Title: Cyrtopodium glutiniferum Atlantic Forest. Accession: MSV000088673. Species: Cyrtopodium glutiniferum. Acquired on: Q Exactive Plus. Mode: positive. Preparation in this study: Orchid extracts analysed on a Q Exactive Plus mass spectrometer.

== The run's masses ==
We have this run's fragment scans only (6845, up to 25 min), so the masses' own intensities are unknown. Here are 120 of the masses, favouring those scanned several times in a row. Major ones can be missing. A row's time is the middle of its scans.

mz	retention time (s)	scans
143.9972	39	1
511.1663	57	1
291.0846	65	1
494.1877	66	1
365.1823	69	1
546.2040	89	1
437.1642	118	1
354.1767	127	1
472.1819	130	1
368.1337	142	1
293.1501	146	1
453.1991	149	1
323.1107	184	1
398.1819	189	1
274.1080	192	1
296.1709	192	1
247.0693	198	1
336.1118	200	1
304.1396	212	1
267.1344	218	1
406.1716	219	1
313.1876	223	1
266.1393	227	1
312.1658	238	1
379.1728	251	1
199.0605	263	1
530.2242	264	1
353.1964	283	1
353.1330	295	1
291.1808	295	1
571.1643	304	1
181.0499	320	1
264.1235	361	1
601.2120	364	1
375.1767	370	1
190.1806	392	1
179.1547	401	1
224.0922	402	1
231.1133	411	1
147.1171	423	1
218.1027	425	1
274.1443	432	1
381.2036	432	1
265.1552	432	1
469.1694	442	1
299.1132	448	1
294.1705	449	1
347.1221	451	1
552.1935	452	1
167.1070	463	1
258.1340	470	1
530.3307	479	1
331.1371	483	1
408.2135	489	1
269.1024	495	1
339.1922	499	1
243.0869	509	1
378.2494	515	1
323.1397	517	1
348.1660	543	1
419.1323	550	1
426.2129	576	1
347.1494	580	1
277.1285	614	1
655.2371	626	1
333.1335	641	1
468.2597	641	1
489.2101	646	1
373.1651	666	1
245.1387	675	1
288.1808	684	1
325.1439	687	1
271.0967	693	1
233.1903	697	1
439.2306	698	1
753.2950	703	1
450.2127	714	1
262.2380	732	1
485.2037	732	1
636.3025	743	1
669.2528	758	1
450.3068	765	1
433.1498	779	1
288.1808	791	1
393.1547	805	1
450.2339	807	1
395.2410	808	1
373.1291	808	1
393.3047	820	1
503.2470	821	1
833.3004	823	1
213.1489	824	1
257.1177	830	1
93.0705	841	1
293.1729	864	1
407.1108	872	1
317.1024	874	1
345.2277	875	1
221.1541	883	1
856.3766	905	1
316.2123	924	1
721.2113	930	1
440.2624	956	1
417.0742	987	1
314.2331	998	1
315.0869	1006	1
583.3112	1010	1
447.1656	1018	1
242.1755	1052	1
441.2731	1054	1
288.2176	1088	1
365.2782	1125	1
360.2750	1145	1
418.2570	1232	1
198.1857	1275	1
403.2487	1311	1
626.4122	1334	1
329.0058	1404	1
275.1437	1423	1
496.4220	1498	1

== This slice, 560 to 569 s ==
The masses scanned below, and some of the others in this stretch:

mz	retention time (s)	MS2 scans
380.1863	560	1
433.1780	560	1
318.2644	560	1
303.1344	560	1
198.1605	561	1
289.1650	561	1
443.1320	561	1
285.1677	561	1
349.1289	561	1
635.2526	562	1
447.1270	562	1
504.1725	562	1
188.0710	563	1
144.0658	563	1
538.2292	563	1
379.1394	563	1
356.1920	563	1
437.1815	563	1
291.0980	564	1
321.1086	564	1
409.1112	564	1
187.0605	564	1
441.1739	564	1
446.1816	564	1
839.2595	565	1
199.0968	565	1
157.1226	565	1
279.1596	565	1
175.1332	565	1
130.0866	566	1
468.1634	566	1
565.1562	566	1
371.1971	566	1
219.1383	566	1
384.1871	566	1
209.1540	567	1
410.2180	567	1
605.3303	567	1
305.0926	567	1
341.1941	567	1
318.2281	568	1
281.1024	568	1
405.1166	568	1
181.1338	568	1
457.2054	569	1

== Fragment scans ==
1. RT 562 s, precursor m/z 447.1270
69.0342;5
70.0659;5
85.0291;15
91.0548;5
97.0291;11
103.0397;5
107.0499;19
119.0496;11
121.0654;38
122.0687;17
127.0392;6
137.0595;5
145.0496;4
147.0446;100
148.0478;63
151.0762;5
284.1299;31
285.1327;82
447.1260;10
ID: Composition C20H24NaO10+; not identified further. Another ion of the same compound would help confirm this. Estimated probability 0.95.
Peak formulas, by exact mass: 69.0342: C4H5O+ | 85.0291: C4H5O2+ | 91.0548: C7H7+ | 97.0291: C5H5O2+ | 103.0397: C4H7O3+ | 107.0499: C7H7O+ | 119.0496: C8H7O+ | 121.0654: C8H9O+ | 127.0392: C6H7O3+ | 137.0595: C8H9O2+ | 145.0496: C6H9O4+ | 147.0446: C9H7O2+ | 151.0762: C9H11O2+ | 447.1260: precursor

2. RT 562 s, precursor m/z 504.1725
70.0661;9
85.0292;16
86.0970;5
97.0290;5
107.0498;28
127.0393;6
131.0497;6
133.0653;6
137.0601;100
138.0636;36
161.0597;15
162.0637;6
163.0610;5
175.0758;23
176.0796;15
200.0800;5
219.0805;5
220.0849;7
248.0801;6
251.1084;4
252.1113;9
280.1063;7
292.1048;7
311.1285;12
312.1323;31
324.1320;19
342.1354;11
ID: By mass alone: 163.0610 C6H11O5+, 127.0393 C6H7O3+, 107.0498 C7H7O+, 97.0290 C5H5O2+, 86.0970 C5H12N+, 85.0292 C4H5O2+.

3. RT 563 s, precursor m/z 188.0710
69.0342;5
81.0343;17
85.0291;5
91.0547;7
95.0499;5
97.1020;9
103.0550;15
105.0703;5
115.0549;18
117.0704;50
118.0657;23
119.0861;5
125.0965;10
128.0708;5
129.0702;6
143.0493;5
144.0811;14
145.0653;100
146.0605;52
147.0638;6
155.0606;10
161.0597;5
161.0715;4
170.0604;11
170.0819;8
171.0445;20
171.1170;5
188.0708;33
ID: Composition C11H10NO2+; not identified further. Estimated probability 0.98.
Peak formulas, by exact mass: 69.0342: C4H5O+ | 81.0343: C5H5O+ | 85.0291: C4H5O2+ | 91.0547: C7H7+ | 95.0499: C6H7O+ | 103.0550: C8H7+ | 105.0703: C8H9+ | 115.0549: C9H7+ | 117.0704: C9H9+ | 118.0657: C8H8N+ | 129.0702: C10H9+ | 143.0493: C10H7O+ | 144.0811: C10H10N+ | 145.0653: C10H9O+ | 146.0605: C9H8NO+ | 161.0597: C10H9O2+ | 170.0604: C11H8NO+ | 171.0445: C11H7O2+ | 188.0708: precursor

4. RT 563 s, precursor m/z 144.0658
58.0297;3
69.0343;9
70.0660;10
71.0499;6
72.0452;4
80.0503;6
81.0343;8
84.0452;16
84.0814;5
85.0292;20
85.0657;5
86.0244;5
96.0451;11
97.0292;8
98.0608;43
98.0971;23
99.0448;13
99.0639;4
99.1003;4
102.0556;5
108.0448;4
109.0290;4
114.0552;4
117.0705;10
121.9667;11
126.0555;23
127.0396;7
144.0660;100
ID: Composition C6H10NO3+; not identified further. Estimated probability 1.00.
Peak formulas, by exact mass: 58.0297: C2H4NO+ | 69.0343: C4H5O+ | 70.0660: C4H8N+ | 71.0499: C4H7O+ | 72.0452: C3H6NO+ | 80.0503: C5H6N+ | 81.0343: C5H5O+ | 84.0452: C4H6NO+ | 85.0292: C4H5O2+ | 85.0657: C5H9O+ | 86.0244: C3H4NO2+ | 96.0451: C5H6NO+ | 97.0292: C5H5O2+ | 98.0608: C5H8NO+ | 99.0448: C5H7O2+ | 102.0556: C4H8NO2+ | 108.0448: C6H6NO+ | 109.0290: C6H5O2+ | 114.0552: C5H8NO2+ | 126.0555: C6H8NO2+ | 127.0396: C6H7O3+ | 144.0660: precursor

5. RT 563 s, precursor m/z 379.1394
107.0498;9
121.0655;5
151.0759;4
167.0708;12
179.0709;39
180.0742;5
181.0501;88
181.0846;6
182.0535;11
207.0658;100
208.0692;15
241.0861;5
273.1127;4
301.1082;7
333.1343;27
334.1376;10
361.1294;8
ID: Ion C19H23O8+, likely [M+H]+ of C19H22O8; structure open. Estimated probability 0.94.
Peak formulas, by exact mass: 107.0498: C7H7O+ | 121.0655: C8H9O+ | 151.0759: C9H11O2+ | 167.0708: C9H11O3+ | 179.0709: C10H11O3+ | 181.0501: C9H9O4+ | 207.0658: C11H11O4+ | 273.1127: C16H17O4+ | 301.1082: C17H17O5+ | 333.1343: C18H21O6+ | 361.1294: C19H21O7+
Structure candidates for C19H22O8 [M+H]+, most likely first: COc1cc(C(=O)C(CO)c2cc(OC)c(O)c(OC)c2)cc(OC)c1O: 18% | COc1cc(C(=O)C(CO)Oc2c(OC)cccc2OC)cc(OC)c1O: 7% | not listed: 75%

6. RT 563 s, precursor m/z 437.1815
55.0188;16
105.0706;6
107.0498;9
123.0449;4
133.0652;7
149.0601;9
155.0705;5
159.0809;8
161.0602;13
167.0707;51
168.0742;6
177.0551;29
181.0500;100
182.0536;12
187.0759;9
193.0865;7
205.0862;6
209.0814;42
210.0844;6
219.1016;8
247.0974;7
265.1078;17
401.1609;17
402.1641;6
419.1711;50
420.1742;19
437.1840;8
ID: Ion C22H29O9+, likely [M+H]+ of C22H28O9; structure open. Estimated probability 1.00. Class: Dibenzylbutane lignans.
Peak formulas, by exact mass: 55.0188: C3H3O+ | 105.0706: C8H9+ | 107.0498: C7H7O+ | 123.0449: C7H7O2+ | 133.0652: C9H9O+ | 149.0601: C9H9O2+ | 155.0705: C8H11O3+ | 159.0809: C11H11O+ | 161.0602: C10H9O2+ | 167.0707: C9H11O3+ | 177.0551: C10H9O3+ | 181.0500: C9H9O4+ | 187.0759: C12H11O2+ | 193.0865: C11H13O3+ | 205.0862: C12H13O3+ | 209.0814: C11H13O4+ | 247.0974: C14H15O4+ | 265.1078: C14H17O5+ | 401.1609: C22H25O7+ | 419.1711: C22H27O8+ | 437.1840: precursor
Structure candidates for C22H28O9 [M+H]+, most likely first: COc1cc(CC(CO)C(CO)C(=O)c2cc(OC)c(O)c(OC)c2)cc(OC)c1O (in silico): 14% | COc1cc(C2OC(c3cc(OC)c(O)c(OC)c3)C(CO)C2CO)cc(OC)c1O: 6% | not listed: 80%

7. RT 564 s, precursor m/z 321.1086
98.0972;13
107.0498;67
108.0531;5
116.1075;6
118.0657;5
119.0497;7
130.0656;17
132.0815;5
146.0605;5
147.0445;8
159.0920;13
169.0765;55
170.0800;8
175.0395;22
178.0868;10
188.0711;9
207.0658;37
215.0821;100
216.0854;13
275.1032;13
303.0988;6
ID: Ion C15H17N2O6+, likely [M+H]+ of C15H16N2O6; structure open. Estimated probability 1.00. Class: Carboxylic acids and derivatives.
Peak formulas, by exact mass: 98.0972: C6H12N+ | 107.0498: C7H7O+ | 118.0657: C8H8N+ | 119.0497: C8H7O+ | 130.0656: C9H8N+ | 132.0815: C9H10N+ | 146.0605: C9H8NO+ | 147.0445: C9H7O2+ | 159.0920: C10H11N2+ | 169.0765: C11H9N2+ | 175.0395: C10H7O3+ | 178.0868: C10H12NO2+ | 188.0711: C11H10NO2+ | 207.0658: C11H11O4+ | 215.0821: C12H11N2O2+ | 275.1032: C14H15N2O4+ | 303.0988: C15H15N2O5+
Structure candidates for C15H16N2O6 [M+H]+, most likely first: O=C(O)CC(NC(Cc1c[nH]c2ccccc12)C(=O)O)C(=O)O: 14% | O=C(O)CC(O)C(=O)NC(Cc1c[nH]c2ccccc12)C(=O)O (in silico): 8% | not listed: 78%

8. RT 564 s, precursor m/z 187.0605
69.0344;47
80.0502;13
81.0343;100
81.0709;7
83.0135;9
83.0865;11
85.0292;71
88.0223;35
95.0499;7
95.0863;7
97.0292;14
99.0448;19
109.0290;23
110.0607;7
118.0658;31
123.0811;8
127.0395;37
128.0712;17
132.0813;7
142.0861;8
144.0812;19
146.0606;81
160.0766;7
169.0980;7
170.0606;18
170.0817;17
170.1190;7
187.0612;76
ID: Composition C8H11O5+; not identified further. Possibly formed in the source. Estimated probability 0.92.
Peak formulas, by exact mass: 69.0344: C4H5O+ | 81.0343: C5H5O+ | 81.0709: C6H9+ | 83.0135: C4H3O2+ | 85.0292: C4H5O2+ | 95.0499: C6H7O+ | 97.0292: C5H5O2+ | 99.0448: C5H7O2+ | 109.0290: C6H5O2+ | 127.0395: C6H7O3+ | 187.0612: precursor

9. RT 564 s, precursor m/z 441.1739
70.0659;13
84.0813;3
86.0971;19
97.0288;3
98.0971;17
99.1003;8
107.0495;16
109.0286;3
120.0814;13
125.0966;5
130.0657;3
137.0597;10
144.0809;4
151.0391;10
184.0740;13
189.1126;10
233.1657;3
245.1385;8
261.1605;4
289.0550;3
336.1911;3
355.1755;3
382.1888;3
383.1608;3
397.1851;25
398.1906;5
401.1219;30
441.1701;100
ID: Neutral losses: CO2 to 397.1851. By mass alone: 130.0657 C9H8N+, 125.0966 C8H13O+, 120.0814 C8H10N+, 109.0286 C6H5O2+, 107.0495 C7H7O+, 98.0971 C6H12N+, 97.0288 C5H5O2+, 86.0971 C5H12N+, 84.0813 C5H10N+, 70.0659 C4H8N+.

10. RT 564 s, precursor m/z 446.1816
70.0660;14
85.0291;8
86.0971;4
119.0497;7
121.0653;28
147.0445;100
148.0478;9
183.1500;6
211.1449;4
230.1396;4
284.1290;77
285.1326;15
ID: [M+H]+ of C23H27NO8; a weak lead is O=C(C=Cc1ccc(OC2OC(CO)C(O)C(O)C2O)cc1)NCCc1ccc(O)cc1 or something close to it. Estimated probability 0.52. Class: Organooxygen compounds.
Peak formulas, by exact mass: 70.0660: C4H8N+ | 85.0291: C4H5O2+ | 86.0971: C5H12N+ | 119.0497: C8H7O+ | 121.0653: C8H9O+ | 147.0445: C9H7O2+ | 230.1396: C11H20NO4+ | 284.1290: C17H18NO3+

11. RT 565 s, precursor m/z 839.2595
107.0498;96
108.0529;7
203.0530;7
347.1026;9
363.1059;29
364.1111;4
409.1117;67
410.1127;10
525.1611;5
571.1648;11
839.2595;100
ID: Ion formula probably C36H48NaO21+. Estimated probability 0.51.
Peak formulas, by exact mass: 107.0498: C7H7O+ | 203.0530: C6H12NaO6+ | 363.1059: C16H20NaO8+ | 409.1117: C17H22NaO10+ | 525.1611: C22H30NaO13+ | 571.1648: C23H32NaO15+ | 839.2595: precursor

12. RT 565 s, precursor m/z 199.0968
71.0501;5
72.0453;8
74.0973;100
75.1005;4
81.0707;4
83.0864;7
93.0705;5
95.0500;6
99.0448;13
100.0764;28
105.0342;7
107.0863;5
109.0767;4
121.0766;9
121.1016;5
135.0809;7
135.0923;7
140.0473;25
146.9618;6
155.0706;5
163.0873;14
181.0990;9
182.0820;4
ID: Ion formula probably C10H15O4+. Much of the strong signal is not assigned to this ion.

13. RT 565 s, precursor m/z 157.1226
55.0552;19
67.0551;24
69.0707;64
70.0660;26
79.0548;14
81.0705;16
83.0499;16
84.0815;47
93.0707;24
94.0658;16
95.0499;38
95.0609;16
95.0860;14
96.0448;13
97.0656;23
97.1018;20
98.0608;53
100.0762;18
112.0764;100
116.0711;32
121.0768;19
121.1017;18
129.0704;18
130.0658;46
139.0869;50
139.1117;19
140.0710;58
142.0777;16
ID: Neutral losses: H2O to 139.1117, 2 H2O to 121.1017, C2H4O2 to 97.1018. By mass alone: 112.0764 C6H10NO+, 100.0762 C5H10NO+, 98.0608 C5H8NO+, 97.1018 C7H13+, 97.0656 C6H9O+, 95.0860 C7H11+, 84.0815 C5H10N+, 83.0499 C5H7O+, 81.0705 C6H9+, 69.0707 C5H9+.

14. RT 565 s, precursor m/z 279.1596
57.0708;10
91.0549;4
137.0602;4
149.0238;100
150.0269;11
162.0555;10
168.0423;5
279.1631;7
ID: Ion C16H23O4+, likely [M+H]+ of C16H22O4; structure open. Estimated probability 0.93. Class: Benzene and substituted derivatives.
Peak formulas, by exact mass: 57.0708: C4H9+ | 91.0549: C7H7+ | 137.0602: C8H9O2+ | 149.0238: C8H5O3+ | 279.1631: precursor

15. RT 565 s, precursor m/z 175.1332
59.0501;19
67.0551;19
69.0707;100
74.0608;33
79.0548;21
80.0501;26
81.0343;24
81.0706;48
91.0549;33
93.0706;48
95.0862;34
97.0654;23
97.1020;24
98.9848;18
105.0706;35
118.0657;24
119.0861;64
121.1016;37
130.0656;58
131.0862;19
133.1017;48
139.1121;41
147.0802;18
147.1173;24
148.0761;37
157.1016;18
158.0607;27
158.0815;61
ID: Neutral losses: 2 H2O to 139.1121, 3 H2O to 121.1016. By mass alone: 97.1020 C7H13+, 69.0707 C5H9+.

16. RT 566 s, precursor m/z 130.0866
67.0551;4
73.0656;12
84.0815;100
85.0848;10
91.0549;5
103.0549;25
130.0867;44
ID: Ion C6H12NO2+, likely [M+H]+ of C6H11NO2; structure open. Estimated probability 0.91.
Peak formulas, by exact mass: 67.0551: C5H7+ | 73.0656: C4H9O+ | 84.0815: C5H10N+ | 130.0867: precursor

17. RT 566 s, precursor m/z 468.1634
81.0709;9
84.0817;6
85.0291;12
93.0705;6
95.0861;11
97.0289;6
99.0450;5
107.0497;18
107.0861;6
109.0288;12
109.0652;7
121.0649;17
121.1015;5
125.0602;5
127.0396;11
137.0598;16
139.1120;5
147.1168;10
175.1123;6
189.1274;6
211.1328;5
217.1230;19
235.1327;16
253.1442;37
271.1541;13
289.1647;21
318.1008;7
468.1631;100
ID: Appears at about the same time as scan 10, and the two masses fit one molecule, C23H27NO8, as [M+H]+ there and [M+Na]+ here. That would make the ion C23H27NNaO8+.
Peak formulas, by exact mass: 81.0709: C6H9+ | 84.0817: C5H10N+ | 85.0291: C4H5O2+ | 93.0705: C7H9+ | 95.0861: C7H11+ | 97.0289: C5H5O2+ | 99.0450: C5H7O2+ | 107.0497: C7H7O+ | 107.0861: C8H11+ | 109.0288: C6H5O2+ | 109.0652: C7H9O+ | 121.0649: C8H9O+ | 121.1015: C9H13+ | 125.0602: C7H9O2+ | 127.0396: C6H7O3+ | 137.0598: C8H9O2+ | 139.1120: C9H15O+ | 147.1168: C11H15+ | 175.1123: C12H15O+ | 189.1274: C13H17O+ | 217.1230: C14H17O2+ | 235.1327: C12H20NaO3+ | 253.1442: C14H21O4+ | 468.1631: precursor

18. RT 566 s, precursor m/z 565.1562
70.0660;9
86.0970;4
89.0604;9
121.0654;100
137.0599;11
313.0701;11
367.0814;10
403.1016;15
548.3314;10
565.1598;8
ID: Ion C26H29O14+, likely [M+H]+ of C26H28O14; structure open. Estimated probability 0.85. Class: Flavonoids.
Peak formulas, by exact mass: 89.0604: C4H9O2+ | 121.0654: C8H9O+ | 137.0599: C8H9O2+ | 565.1598: precursor

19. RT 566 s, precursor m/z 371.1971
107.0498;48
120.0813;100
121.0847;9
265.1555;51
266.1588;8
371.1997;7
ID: Ion C21H27N2O4+, likely [M+H]+ of C21H26N2O4; structure open. Estimated probability 1.00. Class: Carboxylic acids and derivatives.
Peak formulas, by exact mass: 107.0498: C7H7O+ | 120.0813: C8H10N+ | 265.1555: C14H21N2O3+ | 371.1997: precursor

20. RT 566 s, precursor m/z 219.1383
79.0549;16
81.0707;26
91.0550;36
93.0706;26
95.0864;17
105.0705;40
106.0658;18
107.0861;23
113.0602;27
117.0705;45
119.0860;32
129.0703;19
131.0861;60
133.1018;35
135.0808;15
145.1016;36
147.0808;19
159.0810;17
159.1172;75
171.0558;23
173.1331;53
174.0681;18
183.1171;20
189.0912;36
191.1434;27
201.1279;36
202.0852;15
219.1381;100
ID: Composition C14H19O2+; not identified further. Estimated probability 1.00.
Peak formulas, by exact mass: 79.0549: C6H7+ | 81.0707: C6H9+ | 91.0550: C7H7+ | 93.0706: C7H9+ | 95.0864: C7H11+ | 105.0705: C8H9+ | 107.0861: C8H11+ | 113.0602: C6H9O2+ | 117.0705: C9H9+ | 119.0860: C9H11+ | 129.0703: C10H9+ | 131.0861: C10H11+ | 133.1018: C10H13+ | 135.0808: C9H11O+ | 145.1016: C11H13+ | 147.0808: C10H11O+ | 159.0810: C11H11O+ | 159.1172: C12H15+ | 173.1331: C13H17+ | 183.1171: C14H15+ | 189.0912: C12H13O2+ | 191.1434: C13H19O+ | 201.1279: C14H17O+ | 219.1381: precursor

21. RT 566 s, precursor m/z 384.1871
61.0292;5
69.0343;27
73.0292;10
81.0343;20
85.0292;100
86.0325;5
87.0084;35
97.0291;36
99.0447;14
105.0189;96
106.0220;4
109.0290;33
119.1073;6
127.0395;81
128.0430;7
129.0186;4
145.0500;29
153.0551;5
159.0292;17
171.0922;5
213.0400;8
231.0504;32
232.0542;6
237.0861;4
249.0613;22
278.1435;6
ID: Ion C15H30NO10+, likely [M+NH4]+ of C15H26O10; structure open. Estimated probability 0.98. Class: Organooxygen compounds.
Peak formulas, by exact mass: 61.0292: C2H5O2+ | 69.0343: C4H5O+ | 73.0292: C3H5O2+ | 81.0343: C5H5O+ | 85.0292: C4H5O2+ | 87.0084: C3H3O3+ | 97.0291: C5H5O2+ | 99.0447: C5H7O2+ | 105.0189: C3H5O4+ | 109.0290: C6H5O2+ | 119.1073: C6H15O2+ | 127.0395: C6H7O3+ | 129.0186: C5H5O4+ | 145.0500: C6H9O4+ | 153.0551: C8H9O3+ | 159.0292: C6H7O5+
Structure candidates for C15H26O10 [M+NH4]+, most likely first: CCCCOCCOC1OC(COC(=O)CC(=O)O)C(O)C(O)C1O (in silico): 19% | not listed: 81%

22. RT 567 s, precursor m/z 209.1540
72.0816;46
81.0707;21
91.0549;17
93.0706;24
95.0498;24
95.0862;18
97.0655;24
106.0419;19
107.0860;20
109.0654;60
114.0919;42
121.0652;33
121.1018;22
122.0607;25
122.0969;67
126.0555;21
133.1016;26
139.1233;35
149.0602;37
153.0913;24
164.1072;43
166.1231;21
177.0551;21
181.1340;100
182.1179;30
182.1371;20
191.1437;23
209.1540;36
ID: Ion C13H21O2+, likely [M+H]+ of C13H20O2; structure open. Much of the strong signal is not assigned to this ion.

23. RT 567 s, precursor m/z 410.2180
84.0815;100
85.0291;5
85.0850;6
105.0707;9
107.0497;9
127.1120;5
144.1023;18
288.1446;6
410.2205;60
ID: Ion formula probably C21H32NO7+. Estimated probability 0.61.
Peak formulas, by exact mass: 84.0815: C5H10N+ | 85.0291: C4H5O2+ | 105.0707: C8H9+ | 107.0497: C7H7O+ | 127.1120: C8H15O+ | 144.1023: C7H14NO2+ | 410.2205: precursor

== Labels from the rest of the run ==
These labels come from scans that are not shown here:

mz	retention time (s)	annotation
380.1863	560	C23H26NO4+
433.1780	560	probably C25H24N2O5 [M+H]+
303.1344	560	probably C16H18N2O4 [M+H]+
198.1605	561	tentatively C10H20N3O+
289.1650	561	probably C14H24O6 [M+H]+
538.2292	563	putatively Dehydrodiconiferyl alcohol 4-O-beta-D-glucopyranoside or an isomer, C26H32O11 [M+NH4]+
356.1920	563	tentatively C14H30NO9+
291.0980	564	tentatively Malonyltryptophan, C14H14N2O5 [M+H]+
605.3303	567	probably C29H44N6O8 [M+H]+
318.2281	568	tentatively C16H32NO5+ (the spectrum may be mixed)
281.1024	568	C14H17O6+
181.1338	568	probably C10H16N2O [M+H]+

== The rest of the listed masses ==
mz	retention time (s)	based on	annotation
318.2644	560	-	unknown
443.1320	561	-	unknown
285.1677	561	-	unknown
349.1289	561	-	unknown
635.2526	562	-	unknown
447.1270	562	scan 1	probably C20H24NaO10+
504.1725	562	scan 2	unknown
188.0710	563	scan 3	C11H10NO2+
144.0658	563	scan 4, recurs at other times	C6H10NO3+ (perhaps background, or a peak's tail)
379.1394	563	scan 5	probably C19H22O8 [M+H]+
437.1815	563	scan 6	probably C22H28O9 [M+H]+
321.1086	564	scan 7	probably C15H16N2O6 [M+H]+
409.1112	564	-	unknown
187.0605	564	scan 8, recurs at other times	probably C8H11O5+ (perhaps background, or a peak's tail)
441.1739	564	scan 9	unknown
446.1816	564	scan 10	tentatively O=C(C=Cc1ccc(OC2OC(CO)C(O)C(O)C2O)cc1)NCCc1ccc(O)cc1 or an isomer, C23H27NO8 [M+H]+
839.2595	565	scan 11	tentatively C36H48NaO21+
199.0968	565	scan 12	tentatively C10H15O4+ (the spectrum may be mixed)
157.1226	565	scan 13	unknown
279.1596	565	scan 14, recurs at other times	probably C16H22O4 [M+H]+ (perhaps background, or a peak's tail)
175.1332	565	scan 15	unknown
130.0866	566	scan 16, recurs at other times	probably C6H11NO2 [M+H]+ (perhaps background, or a peak's tail)
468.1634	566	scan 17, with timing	probably [M+Na]+ of the molecule that gives 446.1816 (C23H27NO8)
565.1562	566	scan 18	probably C26H28O14 [M+H]+
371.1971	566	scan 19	probably C21H26N2O4 [M+H]+
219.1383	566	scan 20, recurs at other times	C14H19O2+ (perhaps background, or a peak's tail)
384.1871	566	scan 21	probably C15H26O10 [M+NH4]+
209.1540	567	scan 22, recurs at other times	probably C13H20O2 [M+H]+ (the spectrum may be mixed) (perhaps background, or a peak's tail)
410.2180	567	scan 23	tentatively C21H32NO7+
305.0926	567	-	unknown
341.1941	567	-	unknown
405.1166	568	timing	probably [M+K]+ of the molecule that gives 384.1871 (C15H26O10)
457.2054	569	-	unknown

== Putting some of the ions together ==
- At 564 s, 2 masses probably come from one molecule, tentatively O=C(C=Cc1ccc(OC2OC(CO)C(O)C(O)C2O)cc1)NCCc1ccc(O)cc1 or an isomer (C23H27NO8): 446.1816 [M+H]+ and 468.1634 [M+Na]+.
- At 566 s, 2 masses probably come from one molecule, C15H26O10: 384.1871 [M+NH4]+ and 405.1166 [M+K]+.